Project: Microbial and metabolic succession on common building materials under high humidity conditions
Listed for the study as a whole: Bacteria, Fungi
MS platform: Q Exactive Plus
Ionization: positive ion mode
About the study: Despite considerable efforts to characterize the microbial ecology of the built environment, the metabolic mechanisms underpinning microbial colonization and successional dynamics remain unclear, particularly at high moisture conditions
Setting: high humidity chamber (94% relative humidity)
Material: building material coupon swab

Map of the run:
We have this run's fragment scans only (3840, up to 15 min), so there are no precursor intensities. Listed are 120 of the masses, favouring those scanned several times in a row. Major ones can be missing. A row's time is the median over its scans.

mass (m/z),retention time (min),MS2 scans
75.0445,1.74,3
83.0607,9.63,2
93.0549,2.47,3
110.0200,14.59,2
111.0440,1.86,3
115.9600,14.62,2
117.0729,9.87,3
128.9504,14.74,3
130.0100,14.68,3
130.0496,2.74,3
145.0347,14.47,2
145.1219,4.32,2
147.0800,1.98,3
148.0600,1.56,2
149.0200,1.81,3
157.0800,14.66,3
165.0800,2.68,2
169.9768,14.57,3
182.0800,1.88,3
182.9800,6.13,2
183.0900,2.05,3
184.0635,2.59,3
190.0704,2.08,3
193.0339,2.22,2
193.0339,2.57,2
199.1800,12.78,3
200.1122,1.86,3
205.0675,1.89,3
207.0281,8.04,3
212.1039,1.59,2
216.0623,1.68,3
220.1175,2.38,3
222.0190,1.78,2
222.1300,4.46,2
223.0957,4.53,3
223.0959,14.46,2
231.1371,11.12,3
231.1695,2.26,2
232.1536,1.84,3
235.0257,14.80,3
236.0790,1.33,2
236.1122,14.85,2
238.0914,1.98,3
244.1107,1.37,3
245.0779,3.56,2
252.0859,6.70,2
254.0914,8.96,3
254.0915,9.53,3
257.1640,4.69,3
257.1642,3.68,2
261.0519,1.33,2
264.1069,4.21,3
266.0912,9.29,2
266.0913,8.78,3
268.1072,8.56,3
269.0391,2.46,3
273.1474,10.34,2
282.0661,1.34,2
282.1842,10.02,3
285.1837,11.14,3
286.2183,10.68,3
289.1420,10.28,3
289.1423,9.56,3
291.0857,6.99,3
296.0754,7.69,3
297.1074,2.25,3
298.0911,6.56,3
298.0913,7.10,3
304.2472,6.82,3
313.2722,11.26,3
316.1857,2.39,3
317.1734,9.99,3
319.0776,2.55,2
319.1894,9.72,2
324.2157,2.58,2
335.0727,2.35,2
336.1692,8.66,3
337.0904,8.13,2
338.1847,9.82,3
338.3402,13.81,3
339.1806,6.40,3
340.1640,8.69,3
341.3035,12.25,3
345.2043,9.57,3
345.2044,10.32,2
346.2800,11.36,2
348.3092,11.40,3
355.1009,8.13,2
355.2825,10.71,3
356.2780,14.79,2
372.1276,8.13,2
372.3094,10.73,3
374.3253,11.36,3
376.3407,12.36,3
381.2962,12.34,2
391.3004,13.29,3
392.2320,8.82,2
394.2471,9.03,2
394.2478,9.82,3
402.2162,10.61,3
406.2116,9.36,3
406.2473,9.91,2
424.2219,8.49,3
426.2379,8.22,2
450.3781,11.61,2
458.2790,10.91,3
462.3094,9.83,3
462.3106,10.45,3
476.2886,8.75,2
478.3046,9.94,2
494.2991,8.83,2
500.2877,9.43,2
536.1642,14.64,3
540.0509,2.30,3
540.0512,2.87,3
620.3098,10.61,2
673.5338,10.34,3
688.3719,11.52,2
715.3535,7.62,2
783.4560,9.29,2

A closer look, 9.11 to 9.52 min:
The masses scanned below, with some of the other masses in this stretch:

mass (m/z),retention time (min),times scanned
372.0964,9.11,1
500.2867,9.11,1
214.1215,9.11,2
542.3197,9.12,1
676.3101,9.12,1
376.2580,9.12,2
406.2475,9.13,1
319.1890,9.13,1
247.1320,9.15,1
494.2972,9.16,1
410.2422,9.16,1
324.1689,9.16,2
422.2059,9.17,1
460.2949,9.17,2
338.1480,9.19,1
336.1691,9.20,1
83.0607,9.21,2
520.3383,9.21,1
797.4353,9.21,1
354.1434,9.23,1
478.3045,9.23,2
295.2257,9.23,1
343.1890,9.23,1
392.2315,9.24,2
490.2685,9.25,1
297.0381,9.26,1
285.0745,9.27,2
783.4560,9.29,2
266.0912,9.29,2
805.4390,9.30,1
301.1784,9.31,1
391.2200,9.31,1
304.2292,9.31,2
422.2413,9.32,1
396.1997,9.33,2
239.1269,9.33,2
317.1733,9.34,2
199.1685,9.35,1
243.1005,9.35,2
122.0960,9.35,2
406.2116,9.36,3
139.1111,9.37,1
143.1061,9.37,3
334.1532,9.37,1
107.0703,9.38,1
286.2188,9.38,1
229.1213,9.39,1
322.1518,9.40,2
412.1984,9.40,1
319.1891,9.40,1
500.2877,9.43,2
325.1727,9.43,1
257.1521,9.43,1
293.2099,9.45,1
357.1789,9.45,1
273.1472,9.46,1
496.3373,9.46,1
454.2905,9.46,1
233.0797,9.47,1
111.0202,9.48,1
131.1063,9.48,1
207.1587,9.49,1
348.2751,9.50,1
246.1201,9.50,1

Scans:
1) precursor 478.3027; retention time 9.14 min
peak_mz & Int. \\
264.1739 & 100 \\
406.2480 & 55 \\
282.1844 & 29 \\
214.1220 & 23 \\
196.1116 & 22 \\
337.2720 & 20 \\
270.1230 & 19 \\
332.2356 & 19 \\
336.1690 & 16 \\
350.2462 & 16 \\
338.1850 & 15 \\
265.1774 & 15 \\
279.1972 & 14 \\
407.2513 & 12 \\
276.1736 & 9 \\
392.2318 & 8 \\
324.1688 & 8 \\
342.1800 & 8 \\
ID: Assigned ions: 406.2480 C25H32N3O2+, 282.1844 C19H24NO+, 264.1739 C19H22N+. Tentatively 29-hydroxyechinulin, C=CC(C)(C)c1[nH]c2c(CC=C(C)CO)cc(CC=C(C)C)cc2c1CC1NC(=O)C(C)NC1=O or a related isomer (C29H39N3O3, [M+H]+).

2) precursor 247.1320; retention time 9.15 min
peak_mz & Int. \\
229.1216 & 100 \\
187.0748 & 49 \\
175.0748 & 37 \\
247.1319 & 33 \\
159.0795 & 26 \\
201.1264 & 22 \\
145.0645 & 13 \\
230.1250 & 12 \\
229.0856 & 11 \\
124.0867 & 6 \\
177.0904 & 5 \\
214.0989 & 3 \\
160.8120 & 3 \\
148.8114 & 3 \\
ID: Composition C15H19O3+; not identified further.

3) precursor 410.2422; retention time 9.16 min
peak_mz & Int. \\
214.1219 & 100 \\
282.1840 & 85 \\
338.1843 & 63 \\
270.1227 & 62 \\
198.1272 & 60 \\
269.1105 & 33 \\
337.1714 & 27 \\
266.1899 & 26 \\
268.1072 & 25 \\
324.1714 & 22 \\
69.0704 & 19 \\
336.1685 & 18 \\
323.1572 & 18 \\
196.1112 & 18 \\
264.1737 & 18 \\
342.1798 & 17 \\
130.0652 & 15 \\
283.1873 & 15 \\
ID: C24H32N3O3+; most likely C24H31N3O3 as [M+H]+. No structure assigned.

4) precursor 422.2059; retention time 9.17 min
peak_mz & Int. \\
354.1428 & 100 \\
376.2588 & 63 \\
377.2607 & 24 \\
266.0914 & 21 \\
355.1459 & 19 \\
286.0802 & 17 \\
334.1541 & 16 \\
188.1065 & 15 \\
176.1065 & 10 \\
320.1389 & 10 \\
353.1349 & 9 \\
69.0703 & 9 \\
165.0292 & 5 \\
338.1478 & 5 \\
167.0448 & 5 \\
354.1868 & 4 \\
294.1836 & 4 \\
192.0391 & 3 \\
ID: Tentative composition C24H28N3O4+.

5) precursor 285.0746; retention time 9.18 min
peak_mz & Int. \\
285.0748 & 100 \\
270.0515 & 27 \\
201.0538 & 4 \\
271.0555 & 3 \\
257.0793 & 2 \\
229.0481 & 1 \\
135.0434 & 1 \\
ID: C16H13O5+; most likely C16H12O5 as [M+H]+. No structure assigned.

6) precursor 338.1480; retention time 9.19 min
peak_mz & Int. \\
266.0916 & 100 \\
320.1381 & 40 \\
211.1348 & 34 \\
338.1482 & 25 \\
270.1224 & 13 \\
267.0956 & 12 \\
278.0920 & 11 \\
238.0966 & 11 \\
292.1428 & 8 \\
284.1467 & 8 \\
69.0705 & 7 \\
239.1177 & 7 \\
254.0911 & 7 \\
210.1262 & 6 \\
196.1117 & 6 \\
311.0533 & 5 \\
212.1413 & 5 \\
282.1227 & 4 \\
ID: C19H20N3O3+; most likely C19H19N3O3 as [M+H]+. No structure assigned.

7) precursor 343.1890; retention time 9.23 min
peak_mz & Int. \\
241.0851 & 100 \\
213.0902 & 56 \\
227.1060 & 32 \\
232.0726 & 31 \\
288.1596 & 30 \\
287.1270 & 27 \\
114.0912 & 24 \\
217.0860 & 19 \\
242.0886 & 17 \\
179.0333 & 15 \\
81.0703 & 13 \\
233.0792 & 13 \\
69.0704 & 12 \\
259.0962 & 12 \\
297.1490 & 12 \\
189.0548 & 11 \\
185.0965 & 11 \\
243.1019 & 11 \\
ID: Fragments: 287.1270 C17H19O4+, 241.0851 C15H13O3+, 227.1060 C15H15O2+, 217.0860 C13H13O3+, 213.0902 C14H13O2+, 179.0333 C9H7O4+. C21H27O4+; most likely C21H26O4 as [M+H]+. No structure assigned.

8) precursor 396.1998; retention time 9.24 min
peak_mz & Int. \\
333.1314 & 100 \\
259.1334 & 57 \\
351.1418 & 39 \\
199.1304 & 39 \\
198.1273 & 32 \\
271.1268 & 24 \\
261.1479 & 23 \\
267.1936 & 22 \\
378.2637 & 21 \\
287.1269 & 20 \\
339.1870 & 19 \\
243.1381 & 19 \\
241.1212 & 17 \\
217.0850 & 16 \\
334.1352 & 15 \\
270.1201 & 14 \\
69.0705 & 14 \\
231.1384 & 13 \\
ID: Composition C20H30NO7+; not identified further.

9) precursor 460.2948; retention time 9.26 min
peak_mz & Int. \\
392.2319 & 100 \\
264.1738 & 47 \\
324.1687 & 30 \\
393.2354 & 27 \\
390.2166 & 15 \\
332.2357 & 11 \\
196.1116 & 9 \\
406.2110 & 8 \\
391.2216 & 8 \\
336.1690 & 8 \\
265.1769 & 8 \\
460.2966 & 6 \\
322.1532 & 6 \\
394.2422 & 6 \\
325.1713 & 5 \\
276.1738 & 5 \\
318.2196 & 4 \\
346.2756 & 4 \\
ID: Appears at about the same time as scan 1, and the two masses fit one molecule, C29H39N3O3, as [M+H]+ there and [M+H-H2O]+ here. The ion is then C29H38N3O2+.

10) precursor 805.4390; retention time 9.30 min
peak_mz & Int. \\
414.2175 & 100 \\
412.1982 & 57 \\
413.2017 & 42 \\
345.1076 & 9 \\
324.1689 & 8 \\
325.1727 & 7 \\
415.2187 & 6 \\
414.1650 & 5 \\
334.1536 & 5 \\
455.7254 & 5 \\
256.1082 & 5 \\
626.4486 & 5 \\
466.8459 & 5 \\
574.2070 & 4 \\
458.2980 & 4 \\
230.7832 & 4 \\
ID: C48H58N6NaO4+; most likely C24H29N3O2 as [2M+Na]+. No structure assigned. Class: Carboxylic acids and derivatives. Another ion of the same compound would help confirm this.

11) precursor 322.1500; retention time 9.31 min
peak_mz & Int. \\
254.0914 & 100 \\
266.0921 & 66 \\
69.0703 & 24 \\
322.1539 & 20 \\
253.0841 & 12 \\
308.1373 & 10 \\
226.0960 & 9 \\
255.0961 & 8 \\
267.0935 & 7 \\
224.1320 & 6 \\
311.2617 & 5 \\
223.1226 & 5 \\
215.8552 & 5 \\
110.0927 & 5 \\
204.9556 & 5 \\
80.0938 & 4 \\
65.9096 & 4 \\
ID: Composition C13H24NO8+; not identified further. May be an in-source fragment. Much of the strong signal is not assigned to this ion.

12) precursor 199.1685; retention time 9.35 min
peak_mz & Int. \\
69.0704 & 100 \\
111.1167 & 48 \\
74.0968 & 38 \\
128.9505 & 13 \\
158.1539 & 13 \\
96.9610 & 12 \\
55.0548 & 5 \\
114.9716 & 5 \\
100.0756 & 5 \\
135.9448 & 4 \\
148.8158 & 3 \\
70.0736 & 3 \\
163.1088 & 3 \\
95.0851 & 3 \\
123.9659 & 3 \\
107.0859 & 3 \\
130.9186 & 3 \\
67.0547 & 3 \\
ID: C12H23O2+; most likely C12H22O2 as [M+H]+. No structure assigned. This scan alone may not settle the call.

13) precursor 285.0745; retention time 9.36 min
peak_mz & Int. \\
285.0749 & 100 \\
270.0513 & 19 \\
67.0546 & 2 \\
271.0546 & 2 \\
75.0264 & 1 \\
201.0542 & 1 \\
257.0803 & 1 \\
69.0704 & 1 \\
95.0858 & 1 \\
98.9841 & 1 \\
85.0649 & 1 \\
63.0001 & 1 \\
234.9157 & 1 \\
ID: C16H13O5+; most likely C16H12O5 as [M+H]+. No structure assigned. Class: Flavonoids.
Chance of each structure for C16H12O5 [M+H]+: Galangin 3-methyl ether, COc1c(-c2ccccc2)oc2cc(O)cc(O)c2c1=O, p=0.13; wogonin, COc1c(O)cc(O)c2c(=O)cc(-c3ccccc3)oc12, p=0.03; something else, p=0.84

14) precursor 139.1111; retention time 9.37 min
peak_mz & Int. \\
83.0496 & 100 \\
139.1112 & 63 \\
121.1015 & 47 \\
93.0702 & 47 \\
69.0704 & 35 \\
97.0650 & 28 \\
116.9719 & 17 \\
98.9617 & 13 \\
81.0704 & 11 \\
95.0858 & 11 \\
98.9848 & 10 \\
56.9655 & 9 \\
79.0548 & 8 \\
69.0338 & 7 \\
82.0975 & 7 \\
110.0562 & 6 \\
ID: Assigned ions: 121.1015 C9H13+, 97.0650 C6H9O+, 93.0702 C7H9+, 83.0496 C5H7O+, 81.0704 C6H9+, 69.0704 C5H9+. Composition C9H15O+; not identified further.

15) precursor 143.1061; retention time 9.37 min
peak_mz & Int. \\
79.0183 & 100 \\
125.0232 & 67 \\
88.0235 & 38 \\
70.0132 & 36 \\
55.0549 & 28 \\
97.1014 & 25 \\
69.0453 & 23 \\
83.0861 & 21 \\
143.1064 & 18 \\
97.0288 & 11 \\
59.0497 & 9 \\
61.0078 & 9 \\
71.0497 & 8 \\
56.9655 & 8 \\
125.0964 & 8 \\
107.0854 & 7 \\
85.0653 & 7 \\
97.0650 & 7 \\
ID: Neutral losses: CH2O2 to 97.1014, C2H4O2 to 83.0861. Assigned ions: 97.1014 C7H13+, 83.0861 C6H11+, 55.0549 C4H7+. C8H15O2+; most likely C8H14O2 as [M+H]+. No structure assigned. Much of the strong signal is not assigned to this ion.

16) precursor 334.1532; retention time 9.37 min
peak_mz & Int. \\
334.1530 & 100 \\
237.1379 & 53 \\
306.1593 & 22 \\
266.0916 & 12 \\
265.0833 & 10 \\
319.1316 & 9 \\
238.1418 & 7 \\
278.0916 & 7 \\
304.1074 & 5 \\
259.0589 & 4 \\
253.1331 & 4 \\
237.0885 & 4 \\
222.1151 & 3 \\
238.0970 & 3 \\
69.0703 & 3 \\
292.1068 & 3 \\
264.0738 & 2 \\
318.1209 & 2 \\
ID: Composition C20H20N3O2+; not identified further. May be an in-source fragment.

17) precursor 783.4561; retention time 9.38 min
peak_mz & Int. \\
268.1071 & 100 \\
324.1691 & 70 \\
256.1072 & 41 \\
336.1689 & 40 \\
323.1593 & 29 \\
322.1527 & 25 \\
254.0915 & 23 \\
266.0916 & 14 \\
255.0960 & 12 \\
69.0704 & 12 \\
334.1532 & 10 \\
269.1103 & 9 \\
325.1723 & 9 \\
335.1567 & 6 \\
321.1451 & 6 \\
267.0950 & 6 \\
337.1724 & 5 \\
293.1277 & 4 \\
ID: Elutes with scan 10, and the two masses fit one molecule, C24H29N3O2, as [2M+Na]+ there and [2M+H]+ here. The ion is then C48H59N6O4+.
Chance of each structure for C24H29N3O2 [2M+H]+: Neoechinulin D, C=CC(C)(C)c1[nH]c2cc(CC=C(C)C)ccc2c1C=C1N=C(O)C(C)N=C1O, p=0.18; isoechinulin A, C=CC(C)(C)c1[nH]c2ccc(CC=C(C)C)cc2c1C=C1NC(=O)C(C)NC1=O, p=0.14; variecolorin G, C=CC(C)(C)c1[nH]c2c(CC=C(C)C)cccc2c1C=C1N=C(O)C(C)N=C1O, p=0.03; something else, p=0.65

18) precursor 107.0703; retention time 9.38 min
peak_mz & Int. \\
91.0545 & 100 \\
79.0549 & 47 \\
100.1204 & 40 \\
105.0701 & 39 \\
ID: Composition C4H11O3+; not identified further. This scan alone may not settle the call.

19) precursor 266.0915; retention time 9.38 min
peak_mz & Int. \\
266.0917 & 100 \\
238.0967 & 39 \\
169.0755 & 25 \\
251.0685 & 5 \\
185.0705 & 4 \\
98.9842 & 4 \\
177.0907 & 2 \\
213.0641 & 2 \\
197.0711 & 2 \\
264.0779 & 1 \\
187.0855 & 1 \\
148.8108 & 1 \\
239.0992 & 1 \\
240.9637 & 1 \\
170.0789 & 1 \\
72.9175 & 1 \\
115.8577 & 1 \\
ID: Composition C15H12N3O2+; not identified further. May be an in-source fragment.

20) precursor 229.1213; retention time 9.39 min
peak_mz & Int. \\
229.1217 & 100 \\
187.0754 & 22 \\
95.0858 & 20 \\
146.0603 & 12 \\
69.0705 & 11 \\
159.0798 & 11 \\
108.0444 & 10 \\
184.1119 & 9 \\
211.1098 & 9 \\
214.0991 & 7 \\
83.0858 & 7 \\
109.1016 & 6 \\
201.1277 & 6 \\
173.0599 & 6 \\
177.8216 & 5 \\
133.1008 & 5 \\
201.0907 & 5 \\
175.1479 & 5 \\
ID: Assigned ions: 187.0754 C12H11O2+, 95.0858 C7H11+. Composition C15H17O2+; not identified further.
Chance of each structure for C15H16O2 [M+H]+: Mansonone C, CC1=Cc2c(C(C)C)ccc(C)c2C(=O)C1=O, p=0.34; 1-methyl-5,6,7,8-tetrahydroanthracene-2,9-diol, Cc1c(O)ccc2cc3c(c(O)c12)CCCC3, p=0.09; something else, p=0.57

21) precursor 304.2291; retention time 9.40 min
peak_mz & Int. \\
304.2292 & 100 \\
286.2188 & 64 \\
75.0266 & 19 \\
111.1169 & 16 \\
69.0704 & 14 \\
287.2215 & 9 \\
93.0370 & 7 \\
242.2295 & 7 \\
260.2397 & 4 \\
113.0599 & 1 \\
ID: Neutral losses: H2O to 286.2188. Candidate ion formulas, none certain: C16H34NO2S+, score 0.54. The first would be C16H33NO2S as [M+H]+. Under C16H34NO2S+: fragments: 286.2188 C16H32NOS+, 260.2397 C15H34NS+, 111.1169 C8H15+, 93.0370 C3H9OS+, 75.0266 C3H7S+, 69.0704 C5H9+. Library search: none.

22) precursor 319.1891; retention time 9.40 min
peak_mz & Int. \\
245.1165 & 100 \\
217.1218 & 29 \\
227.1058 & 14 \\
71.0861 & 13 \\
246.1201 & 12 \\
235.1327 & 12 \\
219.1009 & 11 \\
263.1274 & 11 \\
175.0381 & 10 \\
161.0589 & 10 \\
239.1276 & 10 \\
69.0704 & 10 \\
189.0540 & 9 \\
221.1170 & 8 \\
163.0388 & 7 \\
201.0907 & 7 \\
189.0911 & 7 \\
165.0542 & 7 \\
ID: Fragment formulas: 245.1165 C15H17O3+, 235.1327 C14H19O3+, 217.1218 C14H17O2+, 71.0861 C5H11+. C19H27O4+; most likely C19H26O4 as [M+H]+. No structure assigned.

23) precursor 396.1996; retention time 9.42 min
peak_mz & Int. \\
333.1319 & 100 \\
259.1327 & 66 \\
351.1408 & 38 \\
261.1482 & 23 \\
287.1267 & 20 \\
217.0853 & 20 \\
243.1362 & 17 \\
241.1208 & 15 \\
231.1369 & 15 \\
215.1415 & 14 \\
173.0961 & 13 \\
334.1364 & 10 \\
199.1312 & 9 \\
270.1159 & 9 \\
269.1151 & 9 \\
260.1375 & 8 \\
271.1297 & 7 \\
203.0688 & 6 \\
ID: Peaks explained: 333.1319 C18H21O6+, 261.1482 C16H21O3+, 259.1327 C16H19O3+. C20H30NO7+; most likely C20H26O7 as [M+NH4]+. No structure assigned.

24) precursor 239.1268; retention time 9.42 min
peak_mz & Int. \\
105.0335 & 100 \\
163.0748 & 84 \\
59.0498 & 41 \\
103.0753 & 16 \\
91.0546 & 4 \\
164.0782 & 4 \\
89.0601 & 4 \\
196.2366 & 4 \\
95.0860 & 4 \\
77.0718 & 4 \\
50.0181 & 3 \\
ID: Fragments: 163.0748 C10H11O2+, 105.0335 C7H5O+, 103.0753 C5H11O2+, 91.0546 C7H7+, 89.0601 C4H9O2+, 59.0498 C3H7O+. C13H19O4+; most likely C13H18O4 as [M+H]+. No structure assigned.
Chance of each structure for C13H18O4 [M+H]+: 2-[2-(2-methoxyethoxy)ethoxy]-1-phenylethanone, COCCOCCOCC(=O)c1ccccc1, p=0.14; 1-(2-hydroxypropoxy)propan-2-yl benzoate, CC(O)COCC(C)OC(=O)c1ccccc1, p=0.09; something else, p=0.77

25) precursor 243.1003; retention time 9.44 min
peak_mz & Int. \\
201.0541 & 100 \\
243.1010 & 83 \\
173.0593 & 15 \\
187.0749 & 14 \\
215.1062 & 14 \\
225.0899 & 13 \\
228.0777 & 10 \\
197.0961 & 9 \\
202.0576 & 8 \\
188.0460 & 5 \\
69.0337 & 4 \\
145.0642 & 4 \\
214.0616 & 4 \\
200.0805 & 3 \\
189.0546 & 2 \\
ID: Assigned product ions: 215.1062 C14H15O2+, 201.0541 C12H9O3+, 187.0749 C12H11O2+, 173.0593 C11H9O2+. Composition C15H15O3+; not identified further.

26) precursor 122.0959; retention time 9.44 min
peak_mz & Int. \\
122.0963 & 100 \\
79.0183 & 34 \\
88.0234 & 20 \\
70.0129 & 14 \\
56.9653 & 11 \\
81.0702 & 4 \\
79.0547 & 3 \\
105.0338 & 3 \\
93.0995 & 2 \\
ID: Composition C8H12N+; not identified further. This scan alone may not settle the call.

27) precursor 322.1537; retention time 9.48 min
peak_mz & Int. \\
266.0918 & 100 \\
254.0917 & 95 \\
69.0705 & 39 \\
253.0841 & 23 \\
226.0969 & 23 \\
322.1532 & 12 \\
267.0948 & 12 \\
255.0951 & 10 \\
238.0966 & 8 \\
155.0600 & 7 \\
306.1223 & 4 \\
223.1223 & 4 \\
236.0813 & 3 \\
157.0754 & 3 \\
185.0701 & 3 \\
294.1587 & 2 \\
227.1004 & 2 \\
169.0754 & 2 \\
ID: Assigned product ions: 266.0918 C15H12N3O2+, 254.0917 C14H12N3O2+. Composition C19H20N3O2+; not identified further. Class: Indoles and derivatives.

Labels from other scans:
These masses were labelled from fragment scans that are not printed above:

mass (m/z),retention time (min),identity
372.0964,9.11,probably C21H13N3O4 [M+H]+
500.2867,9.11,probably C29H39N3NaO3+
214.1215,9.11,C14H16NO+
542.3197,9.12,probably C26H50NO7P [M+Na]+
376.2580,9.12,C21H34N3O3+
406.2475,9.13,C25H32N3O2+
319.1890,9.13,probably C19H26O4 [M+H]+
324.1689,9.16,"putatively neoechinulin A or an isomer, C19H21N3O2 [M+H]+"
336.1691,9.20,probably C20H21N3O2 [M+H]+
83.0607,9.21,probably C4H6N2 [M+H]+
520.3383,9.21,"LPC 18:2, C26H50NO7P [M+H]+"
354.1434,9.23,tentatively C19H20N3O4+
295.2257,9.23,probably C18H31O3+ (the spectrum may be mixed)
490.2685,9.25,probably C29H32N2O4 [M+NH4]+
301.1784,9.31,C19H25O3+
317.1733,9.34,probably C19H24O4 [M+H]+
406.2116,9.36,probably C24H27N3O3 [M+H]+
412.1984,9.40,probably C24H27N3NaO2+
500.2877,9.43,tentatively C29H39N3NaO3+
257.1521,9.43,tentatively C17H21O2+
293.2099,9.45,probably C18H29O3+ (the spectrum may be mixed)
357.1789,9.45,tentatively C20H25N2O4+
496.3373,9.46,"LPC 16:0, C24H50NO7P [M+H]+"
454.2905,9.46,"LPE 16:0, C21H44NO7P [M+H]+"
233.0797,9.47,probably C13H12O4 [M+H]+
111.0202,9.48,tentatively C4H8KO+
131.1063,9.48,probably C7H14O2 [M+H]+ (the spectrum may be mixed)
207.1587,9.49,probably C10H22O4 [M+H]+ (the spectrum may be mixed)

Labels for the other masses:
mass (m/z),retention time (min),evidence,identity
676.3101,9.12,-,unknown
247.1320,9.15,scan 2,C15H19O3+
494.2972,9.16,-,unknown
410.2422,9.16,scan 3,probably C24H31N3O3 [M+H]+
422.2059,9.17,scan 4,tentatively C24H28N3O4+
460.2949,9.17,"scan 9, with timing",probably [M+H-H2O]+ of the molecule that gives 478.3045 (tentatively 29-hydroxyechinulin or an isomer)
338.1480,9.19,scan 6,probably C19H19N3O3 [M+H]+
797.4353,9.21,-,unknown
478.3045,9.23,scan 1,"tentatively 29-hydroxyechinulin or an isomer, C29H39N3O3 [M+H]+"
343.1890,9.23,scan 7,probably C21H26O4 [M+H]+
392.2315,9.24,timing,probably [M+H-H2O]+ of the molecule that gives 410.2422 (C24H31N3O3)
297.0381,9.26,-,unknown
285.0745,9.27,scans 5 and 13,probably C16H12O5 [M+H]+
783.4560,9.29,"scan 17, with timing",probably [2M+H]+ of the molecule that gives 805.4390 (C24H29N3O2)
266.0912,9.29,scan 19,C15H12N3O2+
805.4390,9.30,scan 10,probably C24H29N3O2 [2M+Na]+
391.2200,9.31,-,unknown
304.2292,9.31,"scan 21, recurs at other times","unknown (perhaps background, or a peak's tail)"
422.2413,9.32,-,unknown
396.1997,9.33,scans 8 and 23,probably C20H26O7 [M+NH4]+
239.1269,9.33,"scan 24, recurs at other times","probably C13H18O4 [M+H]+ (perhaps background, or a peak's tail)"
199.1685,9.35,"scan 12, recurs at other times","probably C12H22O2 [M+H]+ (perhaps background, or a peak's tail)"
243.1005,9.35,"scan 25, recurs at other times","C15H15O3+ (perhaps background, or a peak's tail)"
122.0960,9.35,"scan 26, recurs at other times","probably C8H12N+ (perhaps background, or a peak's tail)"
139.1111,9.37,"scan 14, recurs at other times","C9H15O+ (perhaps background, or a peak's tail)"
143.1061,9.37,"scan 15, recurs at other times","probably C8H14O2 [M+H]+ (the spectrum may be mixed) (perhaps background, or a peak's tail)"
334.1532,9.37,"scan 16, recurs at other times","probably C20H20N3O2+ (perhaps background, or a peak's tail)"
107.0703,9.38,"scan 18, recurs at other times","probably C4H11O3+ (perhaps background, or a peak's tail)"
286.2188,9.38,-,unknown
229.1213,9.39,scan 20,C15H17O2+
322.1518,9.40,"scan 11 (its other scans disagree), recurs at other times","probably C13H24NO8+ (the spectrum may be mixed) (perhaps background, or a peak's tail)"
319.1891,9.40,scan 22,probably C19H26O4 [M+H]+
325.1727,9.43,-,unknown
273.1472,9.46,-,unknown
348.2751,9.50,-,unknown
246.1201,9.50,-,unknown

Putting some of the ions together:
- At 9.16 min, 2 masses probably come from one molecule, C24H31N3O3: 410.2422 [M+H]+ and 392.2315 [M+H-H2O]+.
- At 9.23 min, 2 masses probably come from one molecule, tentatively 29-hydroxyechinulin or an isomer (C29H39N3O3): 478.3045 [M+H]+ and 460.2949 [M+H-H2O]+.
- At 9.30 min, 2 masses probably come from one molecule, C24H29N3O2: 805.4390 [2M+Na]+ and 783.4560 [2M+H]+.